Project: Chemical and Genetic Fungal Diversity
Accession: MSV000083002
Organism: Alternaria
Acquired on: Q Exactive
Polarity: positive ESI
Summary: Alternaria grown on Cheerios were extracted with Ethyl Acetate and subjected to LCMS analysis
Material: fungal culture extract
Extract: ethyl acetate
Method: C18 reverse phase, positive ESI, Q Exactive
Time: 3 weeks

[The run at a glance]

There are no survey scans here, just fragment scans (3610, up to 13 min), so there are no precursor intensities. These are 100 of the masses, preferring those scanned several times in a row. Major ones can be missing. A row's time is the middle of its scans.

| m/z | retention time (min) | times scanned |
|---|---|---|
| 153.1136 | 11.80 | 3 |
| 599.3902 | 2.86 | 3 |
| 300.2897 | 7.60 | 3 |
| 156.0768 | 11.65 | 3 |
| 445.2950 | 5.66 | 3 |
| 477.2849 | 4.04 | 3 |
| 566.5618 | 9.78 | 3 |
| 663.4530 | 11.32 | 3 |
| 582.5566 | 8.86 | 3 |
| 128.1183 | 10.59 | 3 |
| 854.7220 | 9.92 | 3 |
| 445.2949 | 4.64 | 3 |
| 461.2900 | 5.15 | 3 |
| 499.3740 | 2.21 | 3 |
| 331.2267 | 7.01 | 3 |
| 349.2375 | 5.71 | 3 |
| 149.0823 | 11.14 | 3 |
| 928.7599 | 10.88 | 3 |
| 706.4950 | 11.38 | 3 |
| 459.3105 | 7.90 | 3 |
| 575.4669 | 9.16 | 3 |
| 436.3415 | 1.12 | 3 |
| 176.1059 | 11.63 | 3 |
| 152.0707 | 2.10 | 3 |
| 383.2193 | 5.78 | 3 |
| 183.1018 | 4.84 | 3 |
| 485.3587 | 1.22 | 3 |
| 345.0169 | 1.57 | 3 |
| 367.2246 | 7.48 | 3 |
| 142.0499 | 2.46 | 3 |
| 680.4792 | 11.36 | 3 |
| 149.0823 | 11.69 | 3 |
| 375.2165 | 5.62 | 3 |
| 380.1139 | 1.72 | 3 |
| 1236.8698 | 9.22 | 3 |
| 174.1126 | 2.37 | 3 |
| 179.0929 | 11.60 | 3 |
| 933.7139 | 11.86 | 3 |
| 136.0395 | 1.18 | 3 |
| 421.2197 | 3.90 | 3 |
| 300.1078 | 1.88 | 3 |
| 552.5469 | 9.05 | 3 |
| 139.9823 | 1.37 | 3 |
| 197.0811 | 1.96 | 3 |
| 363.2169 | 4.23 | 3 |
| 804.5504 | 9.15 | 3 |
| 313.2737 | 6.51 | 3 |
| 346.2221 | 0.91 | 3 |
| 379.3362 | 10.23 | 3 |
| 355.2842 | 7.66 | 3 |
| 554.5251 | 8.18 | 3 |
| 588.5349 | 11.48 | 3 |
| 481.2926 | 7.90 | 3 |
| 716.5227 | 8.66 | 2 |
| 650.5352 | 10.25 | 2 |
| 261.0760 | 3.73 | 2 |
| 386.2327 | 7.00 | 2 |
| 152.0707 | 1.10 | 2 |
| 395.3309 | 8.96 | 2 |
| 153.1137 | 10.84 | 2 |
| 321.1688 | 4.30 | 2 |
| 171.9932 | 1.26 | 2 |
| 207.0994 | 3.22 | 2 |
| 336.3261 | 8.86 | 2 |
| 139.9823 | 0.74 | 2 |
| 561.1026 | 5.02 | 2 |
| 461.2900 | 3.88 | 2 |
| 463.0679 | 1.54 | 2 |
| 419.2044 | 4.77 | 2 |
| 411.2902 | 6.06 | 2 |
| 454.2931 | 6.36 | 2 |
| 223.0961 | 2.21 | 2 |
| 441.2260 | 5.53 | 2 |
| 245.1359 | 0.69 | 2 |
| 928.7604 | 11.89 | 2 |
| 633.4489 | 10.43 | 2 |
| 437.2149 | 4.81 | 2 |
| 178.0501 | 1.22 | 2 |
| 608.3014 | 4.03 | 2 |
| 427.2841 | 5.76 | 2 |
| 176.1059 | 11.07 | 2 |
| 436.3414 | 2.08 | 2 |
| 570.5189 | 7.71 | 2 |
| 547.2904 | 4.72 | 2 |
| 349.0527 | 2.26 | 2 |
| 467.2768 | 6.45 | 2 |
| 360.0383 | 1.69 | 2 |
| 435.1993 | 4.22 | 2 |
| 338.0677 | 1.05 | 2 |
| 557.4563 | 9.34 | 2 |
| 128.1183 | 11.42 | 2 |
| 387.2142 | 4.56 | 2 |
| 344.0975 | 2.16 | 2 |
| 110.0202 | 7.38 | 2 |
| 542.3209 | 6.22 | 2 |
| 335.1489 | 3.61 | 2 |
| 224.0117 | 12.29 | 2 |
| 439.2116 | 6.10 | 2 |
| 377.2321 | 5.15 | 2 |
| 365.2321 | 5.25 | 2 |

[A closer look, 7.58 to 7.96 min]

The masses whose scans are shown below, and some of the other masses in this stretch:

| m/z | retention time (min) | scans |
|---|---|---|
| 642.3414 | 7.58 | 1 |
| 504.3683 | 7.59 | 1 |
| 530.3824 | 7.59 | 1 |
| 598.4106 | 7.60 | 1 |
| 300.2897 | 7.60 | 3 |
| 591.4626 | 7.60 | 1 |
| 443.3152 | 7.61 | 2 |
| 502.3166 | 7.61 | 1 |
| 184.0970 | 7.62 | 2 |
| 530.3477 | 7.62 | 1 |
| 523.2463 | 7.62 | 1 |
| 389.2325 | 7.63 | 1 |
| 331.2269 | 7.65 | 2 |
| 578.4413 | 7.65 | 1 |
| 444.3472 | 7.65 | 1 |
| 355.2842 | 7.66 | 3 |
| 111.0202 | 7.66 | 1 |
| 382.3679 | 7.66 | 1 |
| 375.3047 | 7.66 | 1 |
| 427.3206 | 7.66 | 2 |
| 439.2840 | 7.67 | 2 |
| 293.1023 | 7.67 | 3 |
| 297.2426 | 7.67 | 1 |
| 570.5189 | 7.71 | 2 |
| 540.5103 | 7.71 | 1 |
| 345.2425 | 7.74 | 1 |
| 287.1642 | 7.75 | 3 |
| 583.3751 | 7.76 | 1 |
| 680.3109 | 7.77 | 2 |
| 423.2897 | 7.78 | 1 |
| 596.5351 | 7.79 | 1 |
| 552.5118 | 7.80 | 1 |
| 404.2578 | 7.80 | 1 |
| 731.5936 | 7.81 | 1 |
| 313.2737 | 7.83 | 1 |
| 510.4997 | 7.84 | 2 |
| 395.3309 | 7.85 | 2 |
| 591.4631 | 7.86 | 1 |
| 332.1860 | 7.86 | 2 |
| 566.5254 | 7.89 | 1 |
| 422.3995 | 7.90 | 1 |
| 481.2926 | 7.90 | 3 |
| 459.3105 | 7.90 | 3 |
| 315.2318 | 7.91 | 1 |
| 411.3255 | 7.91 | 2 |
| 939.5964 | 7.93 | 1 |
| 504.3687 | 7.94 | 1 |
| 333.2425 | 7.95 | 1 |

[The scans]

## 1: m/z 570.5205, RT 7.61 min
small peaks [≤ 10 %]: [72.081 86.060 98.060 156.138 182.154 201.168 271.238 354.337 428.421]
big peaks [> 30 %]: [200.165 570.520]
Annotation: Ion formula probably C33H68N3O4+. This ion alone may not settle the call. Estimated probability 0.50.
Peak assignments:
- 182.154 = C11H20NO+
- 200.165 = C11H22NO2+
- 354.337 = C22H44NO2+
- 570.520 = C33H68N3O4+ (precursor)

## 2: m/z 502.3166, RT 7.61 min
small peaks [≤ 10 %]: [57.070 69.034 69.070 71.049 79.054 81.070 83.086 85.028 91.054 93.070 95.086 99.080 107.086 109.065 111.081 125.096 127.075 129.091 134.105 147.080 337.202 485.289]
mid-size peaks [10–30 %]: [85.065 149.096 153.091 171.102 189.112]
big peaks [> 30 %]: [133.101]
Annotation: [M+NH4]+ of C29H40O6; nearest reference CCCc1ccc(C2OC(C(O)CO)C3OC(c4ccc(CCC)cc4)OC(CCC)C3O2)cc1, or a close isomer. Belongs to Benzenoids > Benzene and substituted derivatives.
Peak assignments:
- 79.054 = C6H7+
- 85.065 = C5H9O+
- 91.054 = C7H7+
- 109.065 = C7H9O+
- 133.101 = C10H13+
- 147.080 = C10H11O+
- 149.096 = C10H13O+
- 153.091 = C9H13O2+
- 171.102 = C9H15O3+
- 189.112 = C9H17O4+
- 485.289 = C29H41O6+ (NH3 lost)

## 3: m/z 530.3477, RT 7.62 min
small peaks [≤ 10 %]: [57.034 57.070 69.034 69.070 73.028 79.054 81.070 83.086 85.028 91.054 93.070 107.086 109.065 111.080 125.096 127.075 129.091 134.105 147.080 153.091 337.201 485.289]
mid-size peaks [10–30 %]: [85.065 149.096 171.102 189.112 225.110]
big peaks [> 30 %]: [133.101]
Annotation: Ion C31H48NO6+, likely [M+NH4]+ of C31H44O6; structure open. Estimated probability 0.89. Likely class: Benzene and substituted derivatives.
Peak assignments:
- 57.070 = C4H9+
- 85.065 = C5H9O+
- 91.054 = C7H7+
- 111.080 = C7H11O+
- 127.075 = C7H11O2+
- 133.101 = C10H13+
- 149.096 = C10H13O+
- 153.091 = C9H13O2+
- 171.102 = C9H15O3+
- 189.112 = C9H17O4+
- 485.289 = C29H41O6+ (C2H7N lost)

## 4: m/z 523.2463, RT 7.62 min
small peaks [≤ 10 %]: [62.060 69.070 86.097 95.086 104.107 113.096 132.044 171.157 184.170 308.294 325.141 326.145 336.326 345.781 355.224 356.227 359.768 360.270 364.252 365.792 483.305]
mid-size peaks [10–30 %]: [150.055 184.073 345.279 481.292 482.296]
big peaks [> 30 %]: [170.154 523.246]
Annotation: Appears at about the same time as scan 2, and the two masses fit one molecule, C29H40O6, as [M+NH4]+ there and [M+K]+ here. Without that clue: By mass alone: 170.154 C10H20NO+, 104.107 C5H14NO+, 62.060 C2H8NO+. No confident formula. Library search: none.

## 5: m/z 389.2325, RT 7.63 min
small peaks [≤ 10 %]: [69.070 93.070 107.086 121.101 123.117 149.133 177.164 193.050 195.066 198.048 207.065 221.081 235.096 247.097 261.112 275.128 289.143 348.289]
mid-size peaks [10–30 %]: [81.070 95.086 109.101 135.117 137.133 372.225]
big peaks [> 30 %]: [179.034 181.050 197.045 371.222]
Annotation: The ion is C23H33O5+. Estimated probability 0.99.
Peak assignments:
- 69.070 = C5H9+
- 81.070 = C6H9+
- 95.086 = C7H11+
- 107.086 = C8H11+
- 109.101 = C8H13+
- 123.117 = C9H15+
- 135.117 = C10H15+
- 137.133 = C10H17+
- 149.133 = C11H17+
- 177.164 = C13H21+
- 179.034 = C9H7O4+
- 181.050 = C9H9O4+
- 193.050 = C10H9O4+
- 195.066 = C10H11O4+
- 197.045 = C9H9O5+
- 207.065 = C11H11O4+
- 221.081 = C12H13O4+
- 247.097 = C14H15O4+
- 261.112 = C15H17O4+
- 275.128 = C16H19O4+
- 289.143 = C17H21O4+
- 371.222 = C23H31O4+ (H2O lost)

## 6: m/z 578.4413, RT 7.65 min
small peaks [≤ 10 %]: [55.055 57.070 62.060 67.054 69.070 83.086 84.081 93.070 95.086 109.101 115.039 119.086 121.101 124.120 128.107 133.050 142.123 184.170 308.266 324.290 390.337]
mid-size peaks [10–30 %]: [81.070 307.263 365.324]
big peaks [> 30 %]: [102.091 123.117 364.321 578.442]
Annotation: Ion formula probably C34H60NO6+. Estimated probability 0.51.
Peak assignments:
- 62.060 = C2H8NO+
- 67.054 = C5H7+
- 81.070 = C6H9+
- 84.081 = C5H10N+
- 95.086 = C7H11+
- 102.091 = C5H12NO+
- 115.039 = C5H7O3+
- 123.117 = C9H15+
- 184.170 = C11H22NO+
- 307.263 = C20H35O2+
- 364.321 = C23H42NO2+
- 390.337 = C25H44NO2+
- 578.442 = C34H60NO6+ (precursor)

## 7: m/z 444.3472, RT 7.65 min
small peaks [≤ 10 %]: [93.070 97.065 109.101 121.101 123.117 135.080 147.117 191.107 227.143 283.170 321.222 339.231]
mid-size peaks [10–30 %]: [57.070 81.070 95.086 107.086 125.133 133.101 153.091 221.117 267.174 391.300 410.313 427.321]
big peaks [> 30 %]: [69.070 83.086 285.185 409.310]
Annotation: The ion is C28H46NO3+. Estimated probability 1.00.
Peak assignments:
- 57.070 = C4H9+
- 69.070 = C5H9+
- 81.070 = C6H9+
- 83.086 = C6H11+
- 93.070 = C7H9+
- 95.086 = C7H11+
- 97.065 = C6H9O+
- 107.086 = C8H11+
- 109.101 = C8H13+
- 123.117 = C9H15+
- 125.133 = C9H17+
- 133.101 = C10H13+
- 135.080 = C9H11O+
- 147.117 = C11H15+
- 153.091 = C9H13O2+
- 191.107 = C12H15O2+
- 221.117 = C13H17O3+
- 227.143 = C16H19O+
- 285.185 = C19H25O2+
- 391.300 = C28H39O+ (2 H2O + NH3 lost)
- 409.310 = C28H41O2+ (H2O + NH3 lost)
- 427.321 = C28H43O3+ (NH3 lost)

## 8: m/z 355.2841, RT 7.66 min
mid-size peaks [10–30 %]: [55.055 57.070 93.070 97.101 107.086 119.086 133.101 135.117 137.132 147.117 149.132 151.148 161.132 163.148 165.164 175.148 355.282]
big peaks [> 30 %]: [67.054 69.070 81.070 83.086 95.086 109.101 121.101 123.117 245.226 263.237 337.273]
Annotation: Ion C21H39O4+, likely [M+H]+ of C21H38O4; structure open. Estimated probability 0.97.
Peak assignments:
- 55.055 = C4H7+
- 57.070 = C4H9+
- 67.054 = C5H7+
- 69.070 = C5H9+
- 81.070 = C6H9+
- 83.086 = C6H11+
- 93.070 = C7H9+
- 95.086 = C7H11+
- 97.101 = C7H13+
- 107.086 = C8H11+
- 109.101 = C8H13+
- 119.086 = C9H11+
- 123.117 = C9H15+
- 133.101 = C10H13+
- 135.117 = C10H15+
- 137.132 = C10H17+
- 147.117 = C11H15+
- 149.132 = C11H17+
- 151.148 = C11H19+
- 161.132 = C12H17+
- 163.148 = C12H19+
- 165.164 = C12H21+
- 175.148 = C13H19+
- 245.226 = C18H29+
- 263.237 = C18H31O+ (C3H8O3 lost)
- 337.273 = C21H37O3+ (H2O lost)
- 355.282 = C21H39O4+ (precursor)

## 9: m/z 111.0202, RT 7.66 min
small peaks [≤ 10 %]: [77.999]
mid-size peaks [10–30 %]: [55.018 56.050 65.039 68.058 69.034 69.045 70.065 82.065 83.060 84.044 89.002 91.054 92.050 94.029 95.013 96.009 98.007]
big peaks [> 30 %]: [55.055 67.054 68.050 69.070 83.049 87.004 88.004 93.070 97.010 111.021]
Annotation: By mass alone: 55.018 C3H3O+. No confident formula. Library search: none.

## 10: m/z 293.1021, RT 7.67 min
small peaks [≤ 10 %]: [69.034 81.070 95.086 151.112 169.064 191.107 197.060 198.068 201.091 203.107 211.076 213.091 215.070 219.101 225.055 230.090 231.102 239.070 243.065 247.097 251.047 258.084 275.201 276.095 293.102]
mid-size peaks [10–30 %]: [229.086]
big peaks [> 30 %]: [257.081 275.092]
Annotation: Altenuene, C15H16O6, [M+H]+, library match (level 2). SMILES COc1cc(O)c2c(c1)C1=CC(O)C(O)CC1(C)OC2=O. (Organoheterocyclic compounds > Benzopyrans).
Peak assignments:
- 169.064 = C12H9O+
- 191.107 = C12H15O2+
- 197.060 = C13H9O2+
- 201.091 = C13H13O2+ (C2H4O4 lost)
- 203.107 = C13H15O2+ (C2H2O4 lost)
- 211.076 = C14H11O2+
- 213.091 = C14H13O2+ (CH4O4 lost)
- 215.070 = C13H11O3+ (C2H6O3 lost)
- 219.101 = C13H15O3+ (C2H2O3 lost)
- 225.055 = C14H9O3+
- 229.086 = C14H13O3+ (CH2O2 + H2O lost)
- 231.102 = C14H15O3+ (CH2O3 lost)
- 239.070 = C15H11O3+ (3 H2O lost)
- 247.097 = C14H15O4+ (CH2O2 lost)
- 257.081 = C15H13O4+ (2 H2O lost)
- 275.092 = C15H15O5+ (H2O lost)
- 293.102 = C15H17O6+ (precursor)

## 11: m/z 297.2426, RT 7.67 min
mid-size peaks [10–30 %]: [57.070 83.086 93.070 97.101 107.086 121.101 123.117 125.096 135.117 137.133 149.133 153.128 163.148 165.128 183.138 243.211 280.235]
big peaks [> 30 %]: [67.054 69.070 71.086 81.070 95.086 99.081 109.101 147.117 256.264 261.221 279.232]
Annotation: The ion is C18H33O3+. Estimated probability 1.00.
Peak assignments:
- 57.070 = C4H9+
- 67.054 = C5H7+
- 69.070 = C5H9+
- 71.086 = C5H11+
- 81.070 = C6H9+
- 83.086 = C6H11+
- 93.070 = C7H9+
- 95.086 = C7H11+
- 97.101 = C7H13+
- 99.081 = C6H11O+
- 107.086 = C8H11+
- 109.101 = C8H13+
- 123.117 = C9H15+
- 125.096 = C8H13O+
- 135.117 = C10H15+
- 137.133 = C10H17+
- 147.117 = C11H15+
- 149.133 = C11H17+
- 153.128 = C10H17O+
- 163.148 = C12H19+
- 165.128 = C11H17O+
- 183.138 = C11H19O2+
- 243.211 = C18H27+ (3 H2O lost)
- 261.221 = C18H29O+ (2 H2O lost)
- 279.232 = C18H31O2+ (H2O lost)

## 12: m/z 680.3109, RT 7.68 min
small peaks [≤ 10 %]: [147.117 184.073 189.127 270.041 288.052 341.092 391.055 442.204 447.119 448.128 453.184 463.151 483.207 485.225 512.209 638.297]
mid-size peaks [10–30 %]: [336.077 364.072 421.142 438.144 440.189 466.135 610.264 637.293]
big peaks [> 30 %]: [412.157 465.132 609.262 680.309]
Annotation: By mass alone: 147.117 C11H15+. No confident formula. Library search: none.

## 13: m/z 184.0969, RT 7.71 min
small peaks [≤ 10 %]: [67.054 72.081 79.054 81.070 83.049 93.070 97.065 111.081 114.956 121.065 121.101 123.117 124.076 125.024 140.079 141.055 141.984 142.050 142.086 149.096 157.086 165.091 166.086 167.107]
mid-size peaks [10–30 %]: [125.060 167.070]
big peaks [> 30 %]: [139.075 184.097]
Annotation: Ion C9H14NO3+, likely [M+H]+ of C9H13NO3; structure open. Estimated probability 0.90.
Candidates for C9H13NO3 [M+H]+, with the chance of each:
- 3-Aipta, CC(=O)C1=C(O)C(C(C)C)NC1=O, p=15%
- none of these, p=85%
Peak assignments:
- 67.054 = C5H7+
- 72.081 = C4H10N+
- 81.070 = C6H9+
- 83.049 = C5H7O+
- 93.070 = C7H9+ (C2H5NO3 lost)
- 97.065 = C6H9O+ (C3H5NO2 lost)
- 111.081 = C7H11O+ (C2H3NO2 lost)
- 121.065 = C8H9O+ (CH5NO2 lost)
- 124.076 = C7H10NO+ (C2H4O2 lost)
- 125.024 = C6H5O3+ (C3H9N lost)
- 125.060 = C7H9O2+ (C2H5NO lost)
- 139.075 = C8H11O2+ (CH3NO lost)
- 141.055 = C7H9O3+ (C2H5N lost)
- 142.050 = C6H8NO3+ (C3H6 lost)
- 142.086 = C7H12NO2+ (C2H2O lost)
- 157.086 = C8H13O3+ (HCN lost)
- 166.086 = C9H12NO2+ (H2O lost)
- 167.070 = C9H11O3+ (NH3 lost)
- 184.097 = C9H14NO3+ (precursor)

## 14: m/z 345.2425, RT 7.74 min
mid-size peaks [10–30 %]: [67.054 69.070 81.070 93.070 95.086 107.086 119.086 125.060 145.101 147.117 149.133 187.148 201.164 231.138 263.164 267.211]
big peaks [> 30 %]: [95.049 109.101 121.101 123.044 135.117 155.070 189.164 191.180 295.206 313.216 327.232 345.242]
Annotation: The ion is C22H33O3+. Estimated probability 1.00. Likely class: Prenol lipids.
Peak assignments:
- 67.054 = C5H7+
- 69.070 = C5H9+
- 81.070 = C6H9+
- 93.070 = C7H9+
- 95.049 = C6H7O+
- 95.086 = C7H11+
- 107.086 = C8H11+
- 109.101 = C8H13+
- 119.086 = C9H11+
- 123.044 = C7H7O2+
- 125.060 = C7H9O2+
- 135.117 = C10H15+
- 145.101 = C11H13+
- 147.117 = C11H15+
- 149.133 = C11H17+
- 155.070 = C8H11O3+
- 187.148 = C14H19+
- 189.164 = C14H21+
- 191.180 = C14H23+
- 201.164 = C15H21+
- 231.138 = C15H19O2+
- 263.164 = C16H23O3+ (C6H10 lost)
- 267.211 = C20H27+ (C2H6O3 lost)
- 295.206 = C21H27O+
- 313.216 = C21H29O2+ (CH4O lost)
- 327.232 = C22H31O2+ (H2O lost)
- 345.242 = C22H33O3+ (precursor)

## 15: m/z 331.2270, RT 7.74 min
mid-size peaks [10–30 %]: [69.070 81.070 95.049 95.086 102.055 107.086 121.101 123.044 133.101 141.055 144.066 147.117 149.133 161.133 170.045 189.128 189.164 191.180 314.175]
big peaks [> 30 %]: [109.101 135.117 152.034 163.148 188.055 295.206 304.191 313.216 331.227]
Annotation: The ion is C21H31O3+. Estimated probability 0.97.
Peak assignments:
- 69.070 = C5H9+
- 81.070 = C6H9+
- 95.049 = C6H7O+
- 95.086 = C7H11+
- 107.086 = C8H11+
- 109.101 = C8H13+
- 123.044 = C7H7O2+
- 133.101 = C10H13+
- 135.117 = C10H15+
- 141.055 = C7H9O3+
- 147.117 = C11H15+
- 149.133 = C11H17+
- 161.133 = C12H17+
- 163.148 = C12H19+
- 189.128 = C13H17O+
- 189.164 = C14H21+
- 191.180 = C14H23+
- 295.206 = C21H27O+ (2 H2O lost)
- 313.216 = C21H29O2+ (H2O lost)
- 331.227 = C21H31O3+ (precursor)

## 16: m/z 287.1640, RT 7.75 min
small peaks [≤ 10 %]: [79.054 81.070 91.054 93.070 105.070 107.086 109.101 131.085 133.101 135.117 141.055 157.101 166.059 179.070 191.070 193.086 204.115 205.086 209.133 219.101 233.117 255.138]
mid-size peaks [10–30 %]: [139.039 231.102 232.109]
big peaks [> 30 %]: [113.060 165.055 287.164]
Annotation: The ion is C18H23O3+. Estimated probability 0.99.
Peak assignments:
- 81.070 = C6H9+
- 93.070 = C7H9+
- 105.070 = C8H9+
- 109.101 = C8H13+
- 113.060 = C6H9O2+
- 133.101 = C10H13+
- 135.117 = C10H15+
- 139.039 = C7H7O3+
- 165.055 = C9H9O3+
- 179.070 = C10H11O3+
- 191.070 = C11H11O3+ (C7H12 lost)
- 193.086 = C11H13O3+ (C7H10 lost)
- 205.086 = C12H13O3+ (C6H10 lost)
- 209.133 = C16H17+ (C2H6O3 lost)
- 219.101 = C13H15O3+ (C5H8 lost)
- 231.102 = C14H15O3+ (C4H8 lost)
- 232.109 = C14H16O3+•
- 233.117 = C14H17O3+ (C4H6 lost)
- 255.138 = C17H19O2+ (CH4O lost)
- 287.164 = C18H23O3+ (precursor)

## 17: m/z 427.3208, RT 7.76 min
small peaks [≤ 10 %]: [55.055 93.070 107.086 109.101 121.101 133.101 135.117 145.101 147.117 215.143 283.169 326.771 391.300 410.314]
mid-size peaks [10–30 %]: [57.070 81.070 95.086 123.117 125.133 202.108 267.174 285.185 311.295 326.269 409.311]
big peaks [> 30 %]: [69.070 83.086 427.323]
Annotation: Ion C28H43O3+, likely [M+H]+ of C28H42O3; structure open. Estimated probability 0.80. Likely class: Steroids and steroid derivatives.
Candidates for C28H42O3 [M+H]+, with the chance of each:
- 5,8-Epidioxyergosta-6,9(11),22-trien-3-ol, CC(C)C(C)C=CC(C)C1CCC2C34C=CC5(CC(O)CCC5(C)C3=CCC12C)OO4, p=7%
- CC(C)C(C)C=CC(C)C1CCC2C3C(=O)C4OC45CC(O)CCC5(C)C3=CCC12C, p=6%
- none of these, p=87%
Peak assignments:
- 55.055 = C4H7+
- 57.070 = C4H9+
- 69.070 = C5H9+
- 81.070 = C6H9+
- 83.086 = C6H11+
- 93.070 = C7H9+
- 95.086 = C7H11+
- 107.086 = C8H11+
- 109.101 = C8H13+
- 123.117 = C9H15+
- 125.133 = C9H17+
- 133.101 = C10H13+
- 135.117 = C10H15+
- 145.101 = C11H13+
- 147.117 = C11H15+
- 215.143 = C15H19O+
- 267.174 = C19H23O+
- 283.169 = C19H23O2+
- 285.185 = C19H25O2+
- 311.295 = C20H39O2+
- 391.300 = C28H39O+ (2 H2O lost)
- 409.311 = C28H41O2+ (H2O lost)
- 427.323 = C28H43O3+ (precursor)

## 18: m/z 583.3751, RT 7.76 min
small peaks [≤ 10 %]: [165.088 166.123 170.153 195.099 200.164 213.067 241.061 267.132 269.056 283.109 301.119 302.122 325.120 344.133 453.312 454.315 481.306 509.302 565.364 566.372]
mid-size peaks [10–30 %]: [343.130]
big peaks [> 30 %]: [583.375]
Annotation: Ion C29H56N2NaO6S+, likely [M+Na]+ of C29H56N2O6S; structure open. Estimated probability 0.99.
Candidates for C29H56N2O6S [M+Na]+, with the chance of each:
- CCCCCCCCCCCCCCCC(O)CC(=O)SCCNC(=O)CCNC(=O)C(O)C(C)(C)CO (in silico), p=22%
- none of these, p=78%
Peak assignments:
- 195.099 = C9H16NaO3+
- 200.164 = C11H22NO2+
- 267.132 = C11H20N2NaO4+
- 325.120 = C13H22N2NaO4S+
- 343.130 = C13H24N2NaO5S+
- 453.312 = C23H46N2NaO3S+
- 481.306 = C24H46N2NaO4S+
- 509.302 = C25H46N2NaO5S+ (C4H10O lost)
- 565.364 = C29H54N2NaO5S+ (H2O lost)
- 583.375 = C29H56N2NaO6S+ (precursor)

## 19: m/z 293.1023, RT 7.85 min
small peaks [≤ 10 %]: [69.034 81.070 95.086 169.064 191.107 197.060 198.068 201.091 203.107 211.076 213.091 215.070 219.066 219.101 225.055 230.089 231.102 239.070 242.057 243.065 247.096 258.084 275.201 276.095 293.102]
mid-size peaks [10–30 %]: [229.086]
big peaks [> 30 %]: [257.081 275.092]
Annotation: Putatively Altenuene (C15H16O6, [M+H]+): COc1cc(O)c2c(c1)C1=CC(O)C(O)CC1(C)OC2=O. Class: Benzopyrans.
Peak assignments:
- 69.034 = C4H5O+
- 169.064 = C12H9O+
- 191.107 = C12H15O2+
- 197.060 = C13H9O2+
- 201.091 = C13H13O2+ (C2H4O4 lost)
- 203.107 = C13H15O2+ (C2H2O4 lost)
- 211.076 = C14H11O2+
- 213.091 = C14H13O2+ (CH4O4 lost)
- 215.070 = C13H11O3+ (C2H6O3 lost)
- 225.055 = C14H9O3+
- 229.086 = C14H13O3+ (CH2O2 + H2O lost)
- 231.102 = C14H15O3+ (CH2O3 lost)
- 239.070 = C15H11O3+ (3 H2O lost)
- 257.081 = C15H13O4+ (2 H2O lost)
- 275.092 = C15H15O5+ (H2O lost)
- 293.102 = C15H17O6+ (precursor)

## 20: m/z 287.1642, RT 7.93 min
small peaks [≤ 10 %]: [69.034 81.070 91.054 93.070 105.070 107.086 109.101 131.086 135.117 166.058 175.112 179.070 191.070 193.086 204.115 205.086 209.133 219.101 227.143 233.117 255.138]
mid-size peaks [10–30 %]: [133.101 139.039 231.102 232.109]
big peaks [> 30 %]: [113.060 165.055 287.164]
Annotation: The ion is C18H23O3+. Estimated probability 0.99.
Peak assignments:
- 81.070 = C6H9+
- 91.054 = C7H7+
- 93.070 = C7H9+
- 105.070 = C8H9+
- 109.101 = C8H13+
- 113.060 = C6H9O2+
- 133.101 = C10H13+
- 135.117 = C10H15+
- 139.039 = C7H7O3+
- 165.055 = C9H9O3+
- 179.070 = C10H11O3+
- 191.070 = C11H11O3+ (C7H12 lost)
- 193.086 = C11H13O3+ (C7H10 lost)
- 205.086 = C12H13O3+ (C6H10 lost)
- 209.133 = C16H17+ (C2H6O3 lost)
- 219.101 = C13H15O3+ (C5H8 lost)
- 227.143 = C16H19O+ (C2H4O2 lost)
- 231.102 = C14H15O3+ (C4H8 lost)
- 232.109 = C14H16O3+•
- 233.117 = C14H17O3+ (C4H6 lost)
- 255.138 = C17H19O2+ (CH4O lost)
- 287.164 = C18H23O3+ (precursor)

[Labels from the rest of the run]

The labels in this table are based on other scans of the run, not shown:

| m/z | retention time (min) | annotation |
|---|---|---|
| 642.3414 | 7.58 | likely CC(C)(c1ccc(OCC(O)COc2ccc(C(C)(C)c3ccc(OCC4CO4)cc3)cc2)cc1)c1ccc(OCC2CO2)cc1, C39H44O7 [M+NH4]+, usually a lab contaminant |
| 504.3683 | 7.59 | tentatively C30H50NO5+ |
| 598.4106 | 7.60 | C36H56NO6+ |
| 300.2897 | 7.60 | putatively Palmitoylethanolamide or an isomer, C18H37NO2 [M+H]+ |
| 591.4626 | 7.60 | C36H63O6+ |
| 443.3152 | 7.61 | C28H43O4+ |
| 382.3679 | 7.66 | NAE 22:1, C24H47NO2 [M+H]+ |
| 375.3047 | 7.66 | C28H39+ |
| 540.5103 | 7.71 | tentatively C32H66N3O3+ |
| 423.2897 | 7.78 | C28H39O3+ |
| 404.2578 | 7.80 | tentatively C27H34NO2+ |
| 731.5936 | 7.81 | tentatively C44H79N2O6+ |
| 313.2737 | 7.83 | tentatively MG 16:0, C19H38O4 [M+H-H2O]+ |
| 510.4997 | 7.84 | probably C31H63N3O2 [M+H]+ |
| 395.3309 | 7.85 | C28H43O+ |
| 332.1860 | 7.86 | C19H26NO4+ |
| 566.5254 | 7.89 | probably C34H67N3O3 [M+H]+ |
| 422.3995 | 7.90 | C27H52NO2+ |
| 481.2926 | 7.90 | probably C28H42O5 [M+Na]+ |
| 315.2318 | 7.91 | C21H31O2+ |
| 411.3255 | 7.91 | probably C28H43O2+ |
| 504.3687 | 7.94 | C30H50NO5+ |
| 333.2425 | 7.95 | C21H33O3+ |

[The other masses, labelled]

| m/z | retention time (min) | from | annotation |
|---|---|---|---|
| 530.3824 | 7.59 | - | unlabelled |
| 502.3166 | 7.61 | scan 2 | tentatively CCCc1ccc(C2OC(C(O)CO)C3OC(c4ccc(CCC)cc4)OC(CCC)C3O2)cc1 or an isomer, C29H40O6 [M+NH4]+ |
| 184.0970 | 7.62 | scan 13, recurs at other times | probably C9H13NO3 [M+H]+ (perhaps background, or a peak's tail) |
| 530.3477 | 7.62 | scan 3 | probably C31H44O6 [M+NH4]+ |
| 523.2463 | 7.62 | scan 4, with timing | probably [M+K]+ of the molecule that gives 502.3166 (C29H40O6) |
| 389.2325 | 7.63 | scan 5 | C23H33O5+ |
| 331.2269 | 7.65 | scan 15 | C21H31O3+ |
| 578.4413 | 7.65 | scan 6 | tentatively C34H60NO6+ |
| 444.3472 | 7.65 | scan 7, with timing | probably [M+NH4]+ of the molecule that gives 427.3206 (C28H42O3) |
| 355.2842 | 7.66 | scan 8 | probably C21H38O4 [M+H]+ |
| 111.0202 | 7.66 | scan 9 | unlabelled |
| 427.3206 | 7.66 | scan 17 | probably C28H42O3 [M+H]+ |
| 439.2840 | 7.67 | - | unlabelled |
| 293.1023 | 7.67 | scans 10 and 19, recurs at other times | putatively Altenuene, C15H16O6 [M+H]+ (perhaps background, or a peak's tail) |
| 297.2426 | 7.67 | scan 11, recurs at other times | C18H33O3+ (perhaps background, or a peak's tail) |
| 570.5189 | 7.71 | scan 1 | tentatively C33H68N3O4+ |
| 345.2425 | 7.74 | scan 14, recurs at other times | C22H33O3+ (perhaps background, or a peak's tail) |
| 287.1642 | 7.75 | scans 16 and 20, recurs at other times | C18H23O3+ (perhaps background, or a peak's tail) |
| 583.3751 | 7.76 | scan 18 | probably C29H56N2O6S [M+Na]+ |
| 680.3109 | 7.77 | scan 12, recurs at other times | unlabelled (perhaps background, or a peak's tail) |
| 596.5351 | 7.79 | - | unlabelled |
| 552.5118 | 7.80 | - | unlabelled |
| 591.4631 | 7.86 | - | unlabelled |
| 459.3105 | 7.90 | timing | probably [M+H]+ of the molecule that gives 481.2926 (C28H42O5) |
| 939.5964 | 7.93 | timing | probably [2M+Na]+ of the molecule that gives 481.2926 (C28H42O5) |

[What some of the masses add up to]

- At 7.61 min, 2 masses probably come from one molecule, tentatively CCCc1ccc(C2OC(C(O)CO)C3OC(c4ccc(CCC)cc4)OC(CCC)C3O2)cc1 or an isomer (C29H40O6): 502.3166 [M+NH4]+ and 523.2463 [M+K]+.
- At 7.66 min, 2 masses probably come from one molecule, C28H42O3: 427.3206 [M+H]+ and 444.3472 [M+NH4]+.
- At 7.90 min, 3 masses probably come from one molecule, C28H42O5: 481.2926 [M+Na]+, 459.3105 [M+H]+ and 939.5964 [2M+Na]+.